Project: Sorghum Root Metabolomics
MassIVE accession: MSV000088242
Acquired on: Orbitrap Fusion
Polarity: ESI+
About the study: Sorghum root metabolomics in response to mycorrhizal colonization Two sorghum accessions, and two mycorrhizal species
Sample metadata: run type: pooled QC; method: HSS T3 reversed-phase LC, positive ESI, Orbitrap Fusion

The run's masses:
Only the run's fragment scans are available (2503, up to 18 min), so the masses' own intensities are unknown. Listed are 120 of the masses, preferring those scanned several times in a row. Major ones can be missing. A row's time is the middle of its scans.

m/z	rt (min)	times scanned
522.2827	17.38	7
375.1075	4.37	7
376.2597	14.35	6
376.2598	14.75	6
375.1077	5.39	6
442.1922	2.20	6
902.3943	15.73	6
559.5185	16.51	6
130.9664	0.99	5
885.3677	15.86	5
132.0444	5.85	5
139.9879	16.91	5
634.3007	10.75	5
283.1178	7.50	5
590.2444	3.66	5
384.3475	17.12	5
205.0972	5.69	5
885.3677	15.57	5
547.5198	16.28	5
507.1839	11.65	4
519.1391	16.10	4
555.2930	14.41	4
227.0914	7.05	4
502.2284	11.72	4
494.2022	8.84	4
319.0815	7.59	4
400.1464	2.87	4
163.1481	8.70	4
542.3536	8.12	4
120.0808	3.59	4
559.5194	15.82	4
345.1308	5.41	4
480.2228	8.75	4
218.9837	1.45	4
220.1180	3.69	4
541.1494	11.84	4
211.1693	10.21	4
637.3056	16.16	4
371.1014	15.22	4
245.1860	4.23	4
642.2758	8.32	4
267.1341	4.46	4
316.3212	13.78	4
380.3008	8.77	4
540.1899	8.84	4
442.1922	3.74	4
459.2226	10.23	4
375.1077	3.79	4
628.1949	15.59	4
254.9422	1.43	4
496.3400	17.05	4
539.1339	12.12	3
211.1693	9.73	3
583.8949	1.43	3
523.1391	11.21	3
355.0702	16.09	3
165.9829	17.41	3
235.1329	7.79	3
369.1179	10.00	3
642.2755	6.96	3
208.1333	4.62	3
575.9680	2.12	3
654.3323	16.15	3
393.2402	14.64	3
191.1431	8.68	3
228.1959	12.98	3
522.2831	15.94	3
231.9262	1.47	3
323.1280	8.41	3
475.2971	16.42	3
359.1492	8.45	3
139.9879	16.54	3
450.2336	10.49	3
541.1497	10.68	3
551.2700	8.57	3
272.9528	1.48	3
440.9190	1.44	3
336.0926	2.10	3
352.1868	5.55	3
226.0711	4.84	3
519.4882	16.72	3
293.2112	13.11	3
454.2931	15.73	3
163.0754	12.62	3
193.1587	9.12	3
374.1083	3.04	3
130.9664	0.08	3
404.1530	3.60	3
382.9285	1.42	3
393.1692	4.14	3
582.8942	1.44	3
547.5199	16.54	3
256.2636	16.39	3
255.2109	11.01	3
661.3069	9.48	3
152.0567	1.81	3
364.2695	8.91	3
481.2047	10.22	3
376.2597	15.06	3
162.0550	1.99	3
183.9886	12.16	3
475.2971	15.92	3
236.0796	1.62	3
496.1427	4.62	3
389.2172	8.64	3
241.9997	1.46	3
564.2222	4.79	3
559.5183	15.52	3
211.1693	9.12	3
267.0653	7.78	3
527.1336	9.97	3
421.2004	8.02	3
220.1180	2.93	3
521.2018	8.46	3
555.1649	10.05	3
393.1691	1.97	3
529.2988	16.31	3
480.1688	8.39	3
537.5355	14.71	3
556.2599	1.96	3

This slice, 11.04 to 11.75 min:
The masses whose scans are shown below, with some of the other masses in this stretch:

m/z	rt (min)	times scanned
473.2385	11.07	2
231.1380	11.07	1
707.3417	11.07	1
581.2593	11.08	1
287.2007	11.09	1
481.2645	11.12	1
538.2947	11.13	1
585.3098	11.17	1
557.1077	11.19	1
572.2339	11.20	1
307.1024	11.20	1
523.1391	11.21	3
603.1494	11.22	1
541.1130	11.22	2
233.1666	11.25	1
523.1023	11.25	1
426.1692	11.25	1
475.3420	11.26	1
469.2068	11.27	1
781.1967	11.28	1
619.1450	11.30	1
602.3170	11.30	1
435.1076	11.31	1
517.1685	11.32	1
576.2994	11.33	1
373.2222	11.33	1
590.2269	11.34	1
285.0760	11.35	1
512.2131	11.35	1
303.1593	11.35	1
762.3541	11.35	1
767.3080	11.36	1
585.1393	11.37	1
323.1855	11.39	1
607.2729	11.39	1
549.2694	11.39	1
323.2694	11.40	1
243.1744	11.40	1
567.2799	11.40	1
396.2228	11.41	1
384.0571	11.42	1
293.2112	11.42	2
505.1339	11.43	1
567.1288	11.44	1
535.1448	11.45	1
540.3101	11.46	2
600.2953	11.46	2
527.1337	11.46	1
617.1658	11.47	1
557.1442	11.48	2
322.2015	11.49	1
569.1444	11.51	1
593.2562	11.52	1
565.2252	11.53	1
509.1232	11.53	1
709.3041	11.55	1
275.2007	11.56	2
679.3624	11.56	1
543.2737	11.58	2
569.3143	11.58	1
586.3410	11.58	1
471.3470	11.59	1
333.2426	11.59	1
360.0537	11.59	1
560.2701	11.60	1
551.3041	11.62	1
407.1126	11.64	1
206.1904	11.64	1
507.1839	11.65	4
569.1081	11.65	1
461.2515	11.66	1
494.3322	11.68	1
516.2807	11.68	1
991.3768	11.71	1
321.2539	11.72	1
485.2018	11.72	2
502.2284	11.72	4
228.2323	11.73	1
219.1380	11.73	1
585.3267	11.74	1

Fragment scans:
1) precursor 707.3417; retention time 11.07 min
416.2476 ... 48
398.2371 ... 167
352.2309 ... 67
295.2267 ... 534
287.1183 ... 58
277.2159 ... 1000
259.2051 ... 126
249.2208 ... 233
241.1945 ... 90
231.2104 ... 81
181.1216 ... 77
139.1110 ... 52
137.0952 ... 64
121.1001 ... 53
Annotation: Small ions: 139.1110 C9H15O+, 137.0952 C9H13O+.

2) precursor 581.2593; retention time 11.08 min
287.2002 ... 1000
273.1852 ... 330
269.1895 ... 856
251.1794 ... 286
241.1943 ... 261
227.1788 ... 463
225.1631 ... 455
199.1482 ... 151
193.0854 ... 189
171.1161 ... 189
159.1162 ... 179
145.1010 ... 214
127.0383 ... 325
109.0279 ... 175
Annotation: Ion C29H41O12+, likely [M+H]+ of C29H40O12; structure open.
Peak formulas, by exact mass:
287.2002 C19H27O2+
269.1895 C19H25O+
251.1794 C19H23+
241.1943 C18H25+
227.1788 C17H23+
225.1631 C17H21+
199.1482 C15H19+
193.0854 C11H13O3+
171.1161 C13H15+
159.1162 C12H15+
145.1010 C11H13+
127.0383 C6H7O3+
109.0279 C6H5O2+

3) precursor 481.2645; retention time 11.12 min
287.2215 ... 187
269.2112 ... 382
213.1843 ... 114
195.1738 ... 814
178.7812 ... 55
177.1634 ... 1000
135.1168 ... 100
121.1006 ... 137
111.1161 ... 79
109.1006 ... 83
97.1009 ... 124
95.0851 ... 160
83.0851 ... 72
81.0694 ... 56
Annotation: Ion C22H41O11+, likely [M+H]+ of C22H40O11; structure open. Likely class: Fatty Acyls.
Peak formulas, by exact mass:
287.2215 C16H31O4+
213.1843 C13H25O2+
195.1738 C13H23O+
177.1634 C13H21+
135.1168 C10H15+
121.1006 C9H13+
111.1161 C8H15+
109.1006 C8H13+
97.1009 C7H13+
95.0851 C7H11+
83.0851 C6H11+
81.0694 C6H9+

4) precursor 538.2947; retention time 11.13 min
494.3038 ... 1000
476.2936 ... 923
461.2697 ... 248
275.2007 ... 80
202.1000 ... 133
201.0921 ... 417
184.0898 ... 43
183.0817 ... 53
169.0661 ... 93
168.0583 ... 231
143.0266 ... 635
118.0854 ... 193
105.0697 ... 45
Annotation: Mass differences fit CO2 to 494.3038. Small ions: 118.0854 C5H12NO2+. Tentative formulas, best first: C27H44N3O6S+, score 0.23.

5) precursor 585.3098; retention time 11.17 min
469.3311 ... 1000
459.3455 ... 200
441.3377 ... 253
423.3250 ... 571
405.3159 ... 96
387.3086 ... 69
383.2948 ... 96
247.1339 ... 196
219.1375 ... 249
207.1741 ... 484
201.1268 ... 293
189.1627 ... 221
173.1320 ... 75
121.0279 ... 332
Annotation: Best ion formula, uncertain: C30H49O9S+.
Peak formulas, by exact mass:
459.3455 C29H47O4+
423.3250 C29H43O2+
405.3159 C26H45OS+
387.3086 C22H43O5+
219.1375 C14H19O2+
207.1741 C14H23O+
201.1268 C14H17O+
189.1627 C14H21+
173.1320 C13H17+
121.0279 C7H5O2+

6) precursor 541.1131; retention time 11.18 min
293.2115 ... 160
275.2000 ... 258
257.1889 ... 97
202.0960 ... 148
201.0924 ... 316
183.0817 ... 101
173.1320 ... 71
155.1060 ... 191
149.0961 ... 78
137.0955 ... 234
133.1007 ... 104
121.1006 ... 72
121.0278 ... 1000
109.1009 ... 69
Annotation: Ion C30H21O10+, likely [M+H]+ of C30H20O10; structure open.

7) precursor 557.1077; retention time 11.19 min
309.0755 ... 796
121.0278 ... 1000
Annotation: Tentative formulas, best first: C22H25N2O13S+, score 0.66. The first would be C22H24N2O13S as [M+H]+.

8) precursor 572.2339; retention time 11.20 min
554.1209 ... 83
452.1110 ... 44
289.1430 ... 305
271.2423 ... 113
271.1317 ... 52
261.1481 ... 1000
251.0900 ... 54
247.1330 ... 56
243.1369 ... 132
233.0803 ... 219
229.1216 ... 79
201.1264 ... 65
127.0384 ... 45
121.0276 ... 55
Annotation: Ion C26H38NO13+, likely [M+NH4]+ of C26H34O13; structure open.
Peak formulas, by exact mass:
289.1430 C17H21O4+
271.1317 C17H19O3+
261.1481 C16H21O3+
251.0900 C13H15O5+
243.1369 C16H19O2+
233.0803 C13H13O4+
229.1216 C15H17O2+
201.1264 C14H17O+
127.0384 C6H7O3+
121.0276 C7H5O2+

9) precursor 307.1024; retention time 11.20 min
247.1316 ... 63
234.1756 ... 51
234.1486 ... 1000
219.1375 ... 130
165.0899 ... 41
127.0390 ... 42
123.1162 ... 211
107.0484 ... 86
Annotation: Best ion formula, uncertain: C12H19O9+. This spectrum alone may not be enough to confirm it. Some main peaks are unassigned, so the spectrum may be mixed.

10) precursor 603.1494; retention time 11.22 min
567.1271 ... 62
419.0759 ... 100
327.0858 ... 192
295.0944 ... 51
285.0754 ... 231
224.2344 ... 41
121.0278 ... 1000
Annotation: Best ion formula, uncertain: C32H27O12+.
Structure candidates for C32H26O12 [M+H]+, most likely first:
0.41 Kelletinin I, O=C(OCC(OC(=O)c1ccc(O)cc1)C(COC(=O)c1ccc(O)cc1)OC(=O)c1ccc(O)cc1)c1ccc(O)cc1
0.59 not listed
Peak formulas, by exact mass:
567.1271 C32H23O10+ loss of 2 H2O
327.0858 C18H15O6+
295.0944 C18H15O4+
285.0754 C16H13O5+
121.0278 C7H5O2+

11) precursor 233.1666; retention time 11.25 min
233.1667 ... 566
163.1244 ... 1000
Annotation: Best ion formula, uncertain: C12H26O2P+. A better scan would help confirm this.

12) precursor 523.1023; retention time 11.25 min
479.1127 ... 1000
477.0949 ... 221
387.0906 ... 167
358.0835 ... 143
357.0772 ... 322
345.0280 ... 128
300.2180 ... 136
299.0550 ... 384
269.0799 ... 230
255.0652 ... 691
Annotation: Best ion formula, uncertain: C30H19O9+.

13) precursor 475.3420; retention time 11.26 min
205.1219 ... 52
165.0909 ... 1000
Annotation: Composition C29H47O5+; not identified further.
Peak formulas, by exact mass:
205.1219 C13H17O2+
165.0909 C10H13O2+

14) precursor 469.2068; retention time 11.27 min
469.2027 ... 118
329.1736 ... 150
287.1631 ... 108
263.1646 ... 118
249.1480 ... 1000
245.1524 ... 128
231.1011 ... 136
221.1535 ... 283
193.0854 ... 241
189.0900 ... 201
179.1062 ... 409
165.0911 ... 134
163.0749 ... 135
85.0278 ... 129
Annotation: Small ions: 85.0278 C4H5O2+.

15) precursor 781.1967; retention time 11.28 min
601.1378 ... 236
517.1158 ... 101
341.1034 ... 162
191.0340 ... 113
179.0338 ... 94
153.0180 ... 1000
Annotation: Best ion formula, uncertain: C38H37O18+.
Peak formulas, by exact mass:
601.1378 C25H29O17+
517.1158 C21H25O15+
191.0340 C10H7O4+
179.0338 C9H7O4+
153.0180 C7H5O4+

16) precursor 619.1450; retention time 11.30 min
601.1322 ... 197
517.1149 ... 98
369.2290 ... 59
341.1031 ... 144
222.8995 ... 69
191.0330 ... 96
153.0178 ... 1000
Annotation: Ion C32H27O13+, likely [M+H]+ of C32H26O13; structure open.
Peak formulas, by exact mass:
601.1322 C32H25O12+ loss of H2O
191.0330 C10H7O4+
153.0178 C7H5O4+

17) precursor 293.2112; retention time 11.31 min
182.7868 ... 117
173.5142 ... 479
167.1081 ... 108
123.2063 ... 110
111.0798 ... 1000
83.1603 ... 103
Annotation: Best ion formula, uncertain: C18H29O3+.
Peak formulas, by exact mass:
111.0798 C7H11O+

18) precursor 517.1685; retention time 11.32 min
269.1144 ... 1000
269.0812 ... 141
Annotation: Best ion formula, uncertain: C24H30NaO11+.
Peak formulas, by exact mass:
269.1144 C15H18NaO3+

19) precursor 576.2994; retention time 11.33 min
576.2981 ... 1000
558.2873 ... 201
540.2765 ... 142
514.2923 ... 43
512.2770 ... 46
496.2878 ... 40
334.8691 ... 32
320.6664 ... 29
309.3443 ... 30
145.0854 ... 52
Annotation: Mass differences fit H2O to 558.2873, 2 H2O to 540.2765. Small ions: 145.0854 C7H13O3+. Tentative formulas, best first: C26H51NNaO7S2+, score 0.15.

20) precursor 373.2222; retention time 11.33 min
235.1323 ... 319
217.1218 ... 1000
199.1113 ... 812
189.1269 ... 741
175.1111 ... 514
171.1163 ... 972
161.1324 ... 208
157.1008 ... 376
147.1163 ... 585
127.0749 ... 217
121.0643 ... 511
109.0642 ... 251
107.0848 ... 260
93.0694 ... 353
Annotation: Small ions: 171.1163 C13H15+, 157.1008 C12H13+, 147.1163 C11H15+, 127.0749 C7H11O2+, 121.0643 C8H9O+, 109.0642 C7H9O+, 107.0848 C8H11+, 93.0694 C7H9+.

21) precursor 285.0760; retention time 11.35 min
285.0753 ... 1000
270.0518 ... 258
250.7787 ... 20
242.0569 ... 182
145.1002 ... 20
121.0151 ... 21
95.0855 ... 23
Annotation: [M+H]+ of C16H12O5; a weak lead is Acacetin, COc1ccc(-c2cc(=O)c3c(O)cc(O)cc3o2)cc1 or something close to it.
Structure candidates for C16H12O5 [M+H]+, most likely first:
0.21 Acacetin, COc1ccc(-c2cc(=O)c3c(O)cc(O)cc3o2)cc1
0.08 Genkwanin, COc1cc(O)c2c(=O)cc(-c3ccc(O)cc3)oc2c1
0.71 not listed
Peak formulas, by exact mass:
285.0753 C16H13O5+ precursor
270.0518 C15H10O5+•
242.0569 C14H10O4+•

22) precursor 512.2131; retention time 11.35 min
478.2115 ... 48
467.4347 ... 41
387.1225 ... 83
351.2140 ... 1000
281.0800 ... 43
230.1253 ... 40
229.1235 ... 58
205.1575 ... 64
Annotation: Composition C24H34NO11+; not identified further. A better scan would help confirm this.

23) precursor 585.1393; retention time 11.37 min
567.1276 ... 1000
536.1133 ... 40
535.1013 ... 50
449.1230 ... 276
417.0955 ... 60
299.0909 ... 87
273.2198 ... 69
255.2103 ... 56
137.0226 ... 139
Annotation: Best ion formula, uncertain: C32H25O11+.
Peak formulas, by exact mass:
567.1276 C32H23O10+ loss of H2O
535.1013 C31H19O9+
417.0955 C24H17O7+
299.0909 C17H15O5+
137.0226 C7H5O3+

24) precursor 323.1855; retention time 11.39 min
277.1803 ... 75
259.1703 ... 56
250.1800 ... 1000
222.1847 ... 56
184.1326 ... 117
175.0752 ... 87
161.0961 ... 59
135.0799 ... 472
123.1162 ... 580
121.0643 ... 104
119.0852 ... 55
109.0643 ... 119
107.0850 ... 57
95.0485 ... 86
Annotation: Best ion formula, uncertain: C18H27O5+. Another ion of the same compound would help confirm this.
Peak formulas, by exact mass:
175.0752 C11H11O2+
161.0961 C11H13O+
135.0799 C9H11O+
123.1162 C9H15+
121.0643 C8H9O+
119.0852 C9H11+
109.0643 C7H9O+
107.0850 C8H11+
95.0485 C6H7O+

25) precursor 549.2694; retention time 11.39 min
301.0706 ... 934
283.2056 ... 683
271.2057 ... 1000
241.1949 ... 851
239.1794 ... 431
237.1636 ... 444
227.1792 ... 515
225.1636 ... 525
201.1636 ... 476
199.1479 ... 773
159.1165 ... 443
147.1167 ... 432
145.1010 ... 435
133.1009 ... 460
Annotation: Composition C29H41O10+; not identified further.
Peak formulas, by exact mass:
241.1949 C18H25+
239.1794 C18H23+
237.1636 C18H21+
227.1792 C17H23+
225.1636 C17H21+
201.1636 C15H21+
199.1479 C15H19+
159.1165 C12H15+
147.1167 C11H15+
145.1010 C11H13+
133.1009 C10H13+

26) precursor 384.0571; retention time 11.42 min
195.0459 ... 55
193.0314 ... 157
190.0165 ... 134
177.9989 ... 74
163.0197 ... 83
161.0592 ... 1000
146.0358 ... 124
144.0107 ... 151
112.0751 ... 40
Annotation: Best ion formula, uncertain: C16H18NO6S2+.
Peak formulas, by exact mass:
195.0459 C10H11O2S+
193.0314 C10H9O2S+
190.0165 C6H8NO4S+
177.9989 C5H8NO2S2+
163.0197 C9H7OS+
161.0592 C10H9O2+
146.0358 C9H6O2+•
144.0107 C5H6NO2S+
112.0751 C6H10NO+

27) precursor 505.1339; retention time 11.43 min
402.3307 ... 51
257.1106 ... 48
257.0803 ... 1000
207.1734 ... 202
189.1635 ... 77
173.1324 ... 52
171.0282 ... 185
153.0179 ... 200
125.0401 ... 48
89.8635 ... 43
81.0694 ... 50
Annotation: Ion C24H25O12+, likely [M+H]+ of C24H24O12; structure open.
Structure candidates for C24H24O12 [M+H]+, most likely first:
0.21 O=C(O)CC(=O)OCC1OC(Oc2cc(O)c3c(c2)OC(c2ccccc2)CC3=O)C(O)C(O)C1O (in silico)
0.79 not listed
Peak formulas, by exact mass:
257.0803 C15H13O4+
173.1324 C13H17+
171.0282 C7H7O5+
153.0179 C7H5O4+
81.0694 C6H9+

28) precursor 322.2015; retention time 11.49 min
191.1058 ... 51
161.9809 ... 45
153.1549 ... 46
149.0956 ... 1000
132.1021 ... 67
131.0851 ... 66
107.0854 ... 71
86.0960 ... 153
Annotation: Composition C18H28NO4+; not identified further.
Peak formulas, by exact mass:
191.1058 C12H15O2+
149.0956 C10H13O+
132.1021 C6H14NO2+
131.0851 C10H11+
107.0854 C8H11+
86.0960 C5H12N+

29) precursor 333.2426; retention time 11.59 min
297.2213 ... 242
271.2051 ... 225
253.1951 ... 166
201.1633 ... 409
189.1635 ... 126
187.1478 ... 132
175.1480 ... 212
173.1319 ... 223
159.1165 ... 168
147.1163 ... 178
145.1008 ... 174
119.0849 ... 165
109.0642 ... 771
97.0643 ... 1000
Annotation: Composition C21H33O3+; not identified further. Likely class: Steroids and steroid derivatives.
Peak formulas, by exact mass:
271.2051 C19H27O+ loss of C2H6O2
253.1951 C19H25+
201.1633 C15H21+
189.1635 C14H21+
187.1478 C14H19+
175.1480 C13H19+
173.1319 C13H17+
159.1165 C12H15+
147.1163 C11H15+
145.1008 C11H13+
119.0849 C9H11+
109.0642 C7H9O+
97.0643 C6H9O+

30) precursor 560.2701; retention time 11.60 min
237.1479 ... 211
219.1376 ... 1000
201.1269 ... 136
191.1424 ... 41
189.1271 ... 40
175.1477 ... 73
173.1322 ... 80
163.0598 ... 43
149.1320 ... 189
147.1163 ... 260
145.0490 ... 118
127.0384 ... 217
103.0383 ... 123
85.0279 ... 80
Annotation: Ion C26H42NO12+, likely [M+NH4]+ of C26H38O12; structure open.
Peak formulas, by exact mass:
237.1479 C14H21O3+
219.1376 C14H19O2+
201.1269 C14H17O+
191.1424 C13H19O+
189.1271 C13H17O+
175.1477 C13H19+
173.1322 C13H17+
163.0598 C6H11O5+
149.1320 C11H17+
147.1163 C11H15+
145.0490 C6H9O4+
127.0384 C6H7O3+
103.0383 C4H7O3+
85.0279 C4H5O2+

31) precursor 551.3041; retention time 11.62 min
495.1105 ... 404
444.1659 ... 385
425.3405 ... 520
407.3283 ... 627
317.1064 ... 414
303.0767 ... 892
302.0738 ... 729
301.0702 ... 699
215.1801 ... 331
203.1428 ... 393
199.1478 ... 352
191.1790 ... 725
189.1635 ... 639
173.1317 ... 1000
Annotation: Composition C30H47O7S+; not identified further. Another ion of the same compound would help confirm this.
Peak formulas, by exact mass:
425.3405 C29H45O2+
407.3283 C29H43O+
301.0702 C16H13O6+
203.1428 C14H19O+
199.1478 C15H19+
191.1790 C14H23+
189.1635 C14H21+
173.1317 C13H17+

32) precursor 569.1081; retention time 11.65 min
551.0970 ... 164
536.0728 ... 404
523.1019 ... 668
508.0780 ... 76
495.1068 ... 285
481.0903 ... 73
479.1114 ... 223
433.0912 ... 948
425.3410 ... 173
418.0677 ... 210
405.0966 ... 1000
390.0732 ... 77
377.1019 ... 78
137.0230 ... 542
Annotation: Ion C31H21O11+, likely [M+H]+ of C31H20O11; structure open.
Peak formulas, by exact mass:
536.0728 C30H16O10+•
523.1019 C30H19O9+ loss of CH2O2
495.1068 C29H19O8+ loss of C2H2O3
481.0903 C28H17O8+ loss of C3H4O3
479.1114 C29H19O7+ loss of C2H2O4
433.0912 C24H17O8+
418.0677 C23H14O8+•
137.0230 C7H5O3+

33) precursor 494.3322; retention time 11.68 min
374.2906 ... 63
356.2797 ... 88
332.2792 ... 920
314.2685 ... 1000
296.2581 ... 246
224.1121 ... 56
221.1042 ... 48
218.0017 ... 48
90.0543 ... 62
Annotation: Ion C24H48NO9+, likely [M+H]+ of C24H47NO9; structure open.
Peak formulas, by exact mass:
332.2792 C18H38NO4+
314.2685 C18H36NO3+
296.2581 C18H34NO2+
224.1121 C8H18NO6+
90.0543 C3H8NO2+

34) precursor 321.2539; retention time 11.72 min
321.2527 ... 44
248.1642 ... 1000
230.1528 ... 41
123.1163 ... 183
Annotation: Ion C19H33N2O2+, likely [M+H]+ of C19H32N2O2; structure open.
Peak formulas, by exact mass:
321.2527 C19H33N2O2+ precursor
248.1642 C15H22NO2+ loss of C4H11N
123.1163 C9H15+

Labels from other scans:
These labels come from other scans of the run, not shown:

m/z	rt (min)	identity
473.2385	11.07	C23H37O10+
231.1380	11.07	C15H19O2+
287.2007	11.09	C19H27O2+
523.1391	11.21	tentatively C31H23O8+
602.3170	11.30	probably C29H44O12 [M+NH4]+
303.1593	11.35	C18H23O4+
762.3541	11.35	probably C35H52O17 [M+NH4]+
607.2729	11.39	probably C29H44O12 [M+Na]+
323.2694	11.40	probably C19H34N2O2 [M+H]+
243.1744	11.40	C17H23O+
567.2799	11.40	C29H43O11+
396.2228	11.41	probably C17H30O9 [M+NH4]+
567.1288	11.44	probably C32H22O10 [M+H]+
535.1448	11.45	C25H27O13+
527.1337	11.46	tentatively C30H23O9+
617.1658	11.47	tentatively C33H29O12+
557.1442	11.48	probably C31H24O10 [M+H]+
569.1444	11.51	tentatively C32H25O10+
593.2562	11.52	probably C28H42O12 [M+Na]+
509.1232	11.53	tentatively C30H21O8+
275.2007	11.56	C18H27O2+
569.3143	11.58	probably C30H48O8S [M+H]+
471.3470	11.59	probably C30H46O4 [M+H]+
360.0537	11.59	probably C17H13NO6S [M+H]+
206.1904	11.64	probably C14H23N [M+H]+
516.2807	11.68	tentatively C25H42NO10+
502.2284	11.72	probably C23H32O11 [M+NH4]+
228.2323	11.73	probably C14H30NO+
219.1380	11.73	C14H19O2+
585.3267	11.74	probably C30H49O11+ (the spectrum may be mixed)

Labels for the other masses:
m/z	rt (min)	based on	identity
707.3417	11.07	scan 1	no label
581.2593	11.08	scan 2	probably C29H40O12 [M+H]+
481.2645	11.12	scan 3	probably C22H40O11 [M+H]+
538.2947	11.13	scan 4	no label
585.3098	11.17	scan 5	tentatively C30H49O9S+
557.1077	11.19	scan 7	no label
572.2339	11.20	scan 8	probably C26H34O13 [M+NH4]+
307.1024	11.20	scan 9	tentatively C12H19O9+ (the spectrum may be mixed)
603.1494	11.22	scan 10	tentatively C32H27O12+
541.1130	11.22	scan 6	probably C30H20O10 [M+H]+
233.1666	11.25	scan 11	tentatively C12H26O2P+
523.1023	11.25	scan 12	tentatively C30H19O9+
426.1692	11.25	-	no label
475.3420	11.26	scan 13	C29H47O5+
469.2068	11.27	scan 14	no label
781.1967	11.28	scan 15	tentatively C38H37O18+
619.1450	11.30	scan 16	probably C32H26O13 [M+H]+
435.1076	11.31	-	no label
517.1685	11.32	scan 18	tentatively C24H30NaO11+
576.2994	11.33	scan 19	no label
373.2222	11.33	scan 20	no label
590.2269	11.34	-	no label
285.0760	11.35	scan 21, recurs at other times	tentatively Acacetin or an isomer, C16H12O5 [M+H]+ (perhaps background, or a peak's tail)
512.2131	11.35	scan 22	probably C24H34NO11+
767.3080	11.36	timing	probably [M+Na]+ of the molecule that gives 762.3541 (C35H52O17)
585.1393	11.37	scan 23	tentatively C32H25O11+
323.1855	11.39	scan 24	tentatively C18H27O5+
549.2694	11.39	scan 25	C29H41O10+
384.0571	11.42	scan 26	tentatively C16H18NO6S2+
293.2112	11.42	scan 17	tentatively C18H29O3+
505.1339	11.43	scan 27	probably C24H24O12 [M+H]+
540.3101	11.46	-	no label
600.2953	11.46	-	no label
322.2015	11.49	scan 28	C18H28NO4+
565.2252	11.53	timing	probably [M+Na]+ of the molecule that gives 560.2701 (C26H38O12)
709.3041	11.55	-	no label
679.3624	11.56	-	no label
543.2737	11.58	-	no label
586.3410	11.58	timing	probably [M+NH4]+ of the molecule that gives 569.3143 (C30H48O8S)
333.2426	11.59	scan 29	C21H33O3+
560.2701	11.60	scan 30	probably C26H38O12 [M+NH4]+
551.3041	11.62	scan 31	probably C30H47O7S+
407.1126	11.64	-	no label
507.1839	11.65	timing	probably [M+Na]+ of the molecule that gives 502.2284 (C23H32O11)
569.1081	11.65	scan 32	probably C31H20O11 [M+H]+
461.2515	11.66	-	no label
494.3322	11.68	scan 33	probably C24H47NO9 [M+H]+
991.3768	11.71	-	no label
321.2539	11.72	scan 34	probably C19H32N2O2 [M+H]+
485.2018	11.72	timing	probably [M+H]+ of the molecule that gives 502.2284 (C23H32O11)

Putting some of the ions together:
- At 11.35 min, 2 masses probably come from one molecule, C35H52O17: 762.3541 [M+NH4]+ and 767.3080 [M+Na]+.
- At 11.58 min, 2 masses probably come from one molecule, C30H48O8S: 569.3143 [M+H]+ and 586.3410 [M+NH4]+.
- At 11.60 min, 2 masses probably come from one molecule, C26H38O12: 560.2701 [M+NH4]+ and 565.2252 [M+Na]+.
- At 11.72 min, 3 masses probably come from one molecule, C23H32O11: 502.2284 [M+NH4]+, 485.2018 [M+H]+ and 507.1839 [M+Na]+.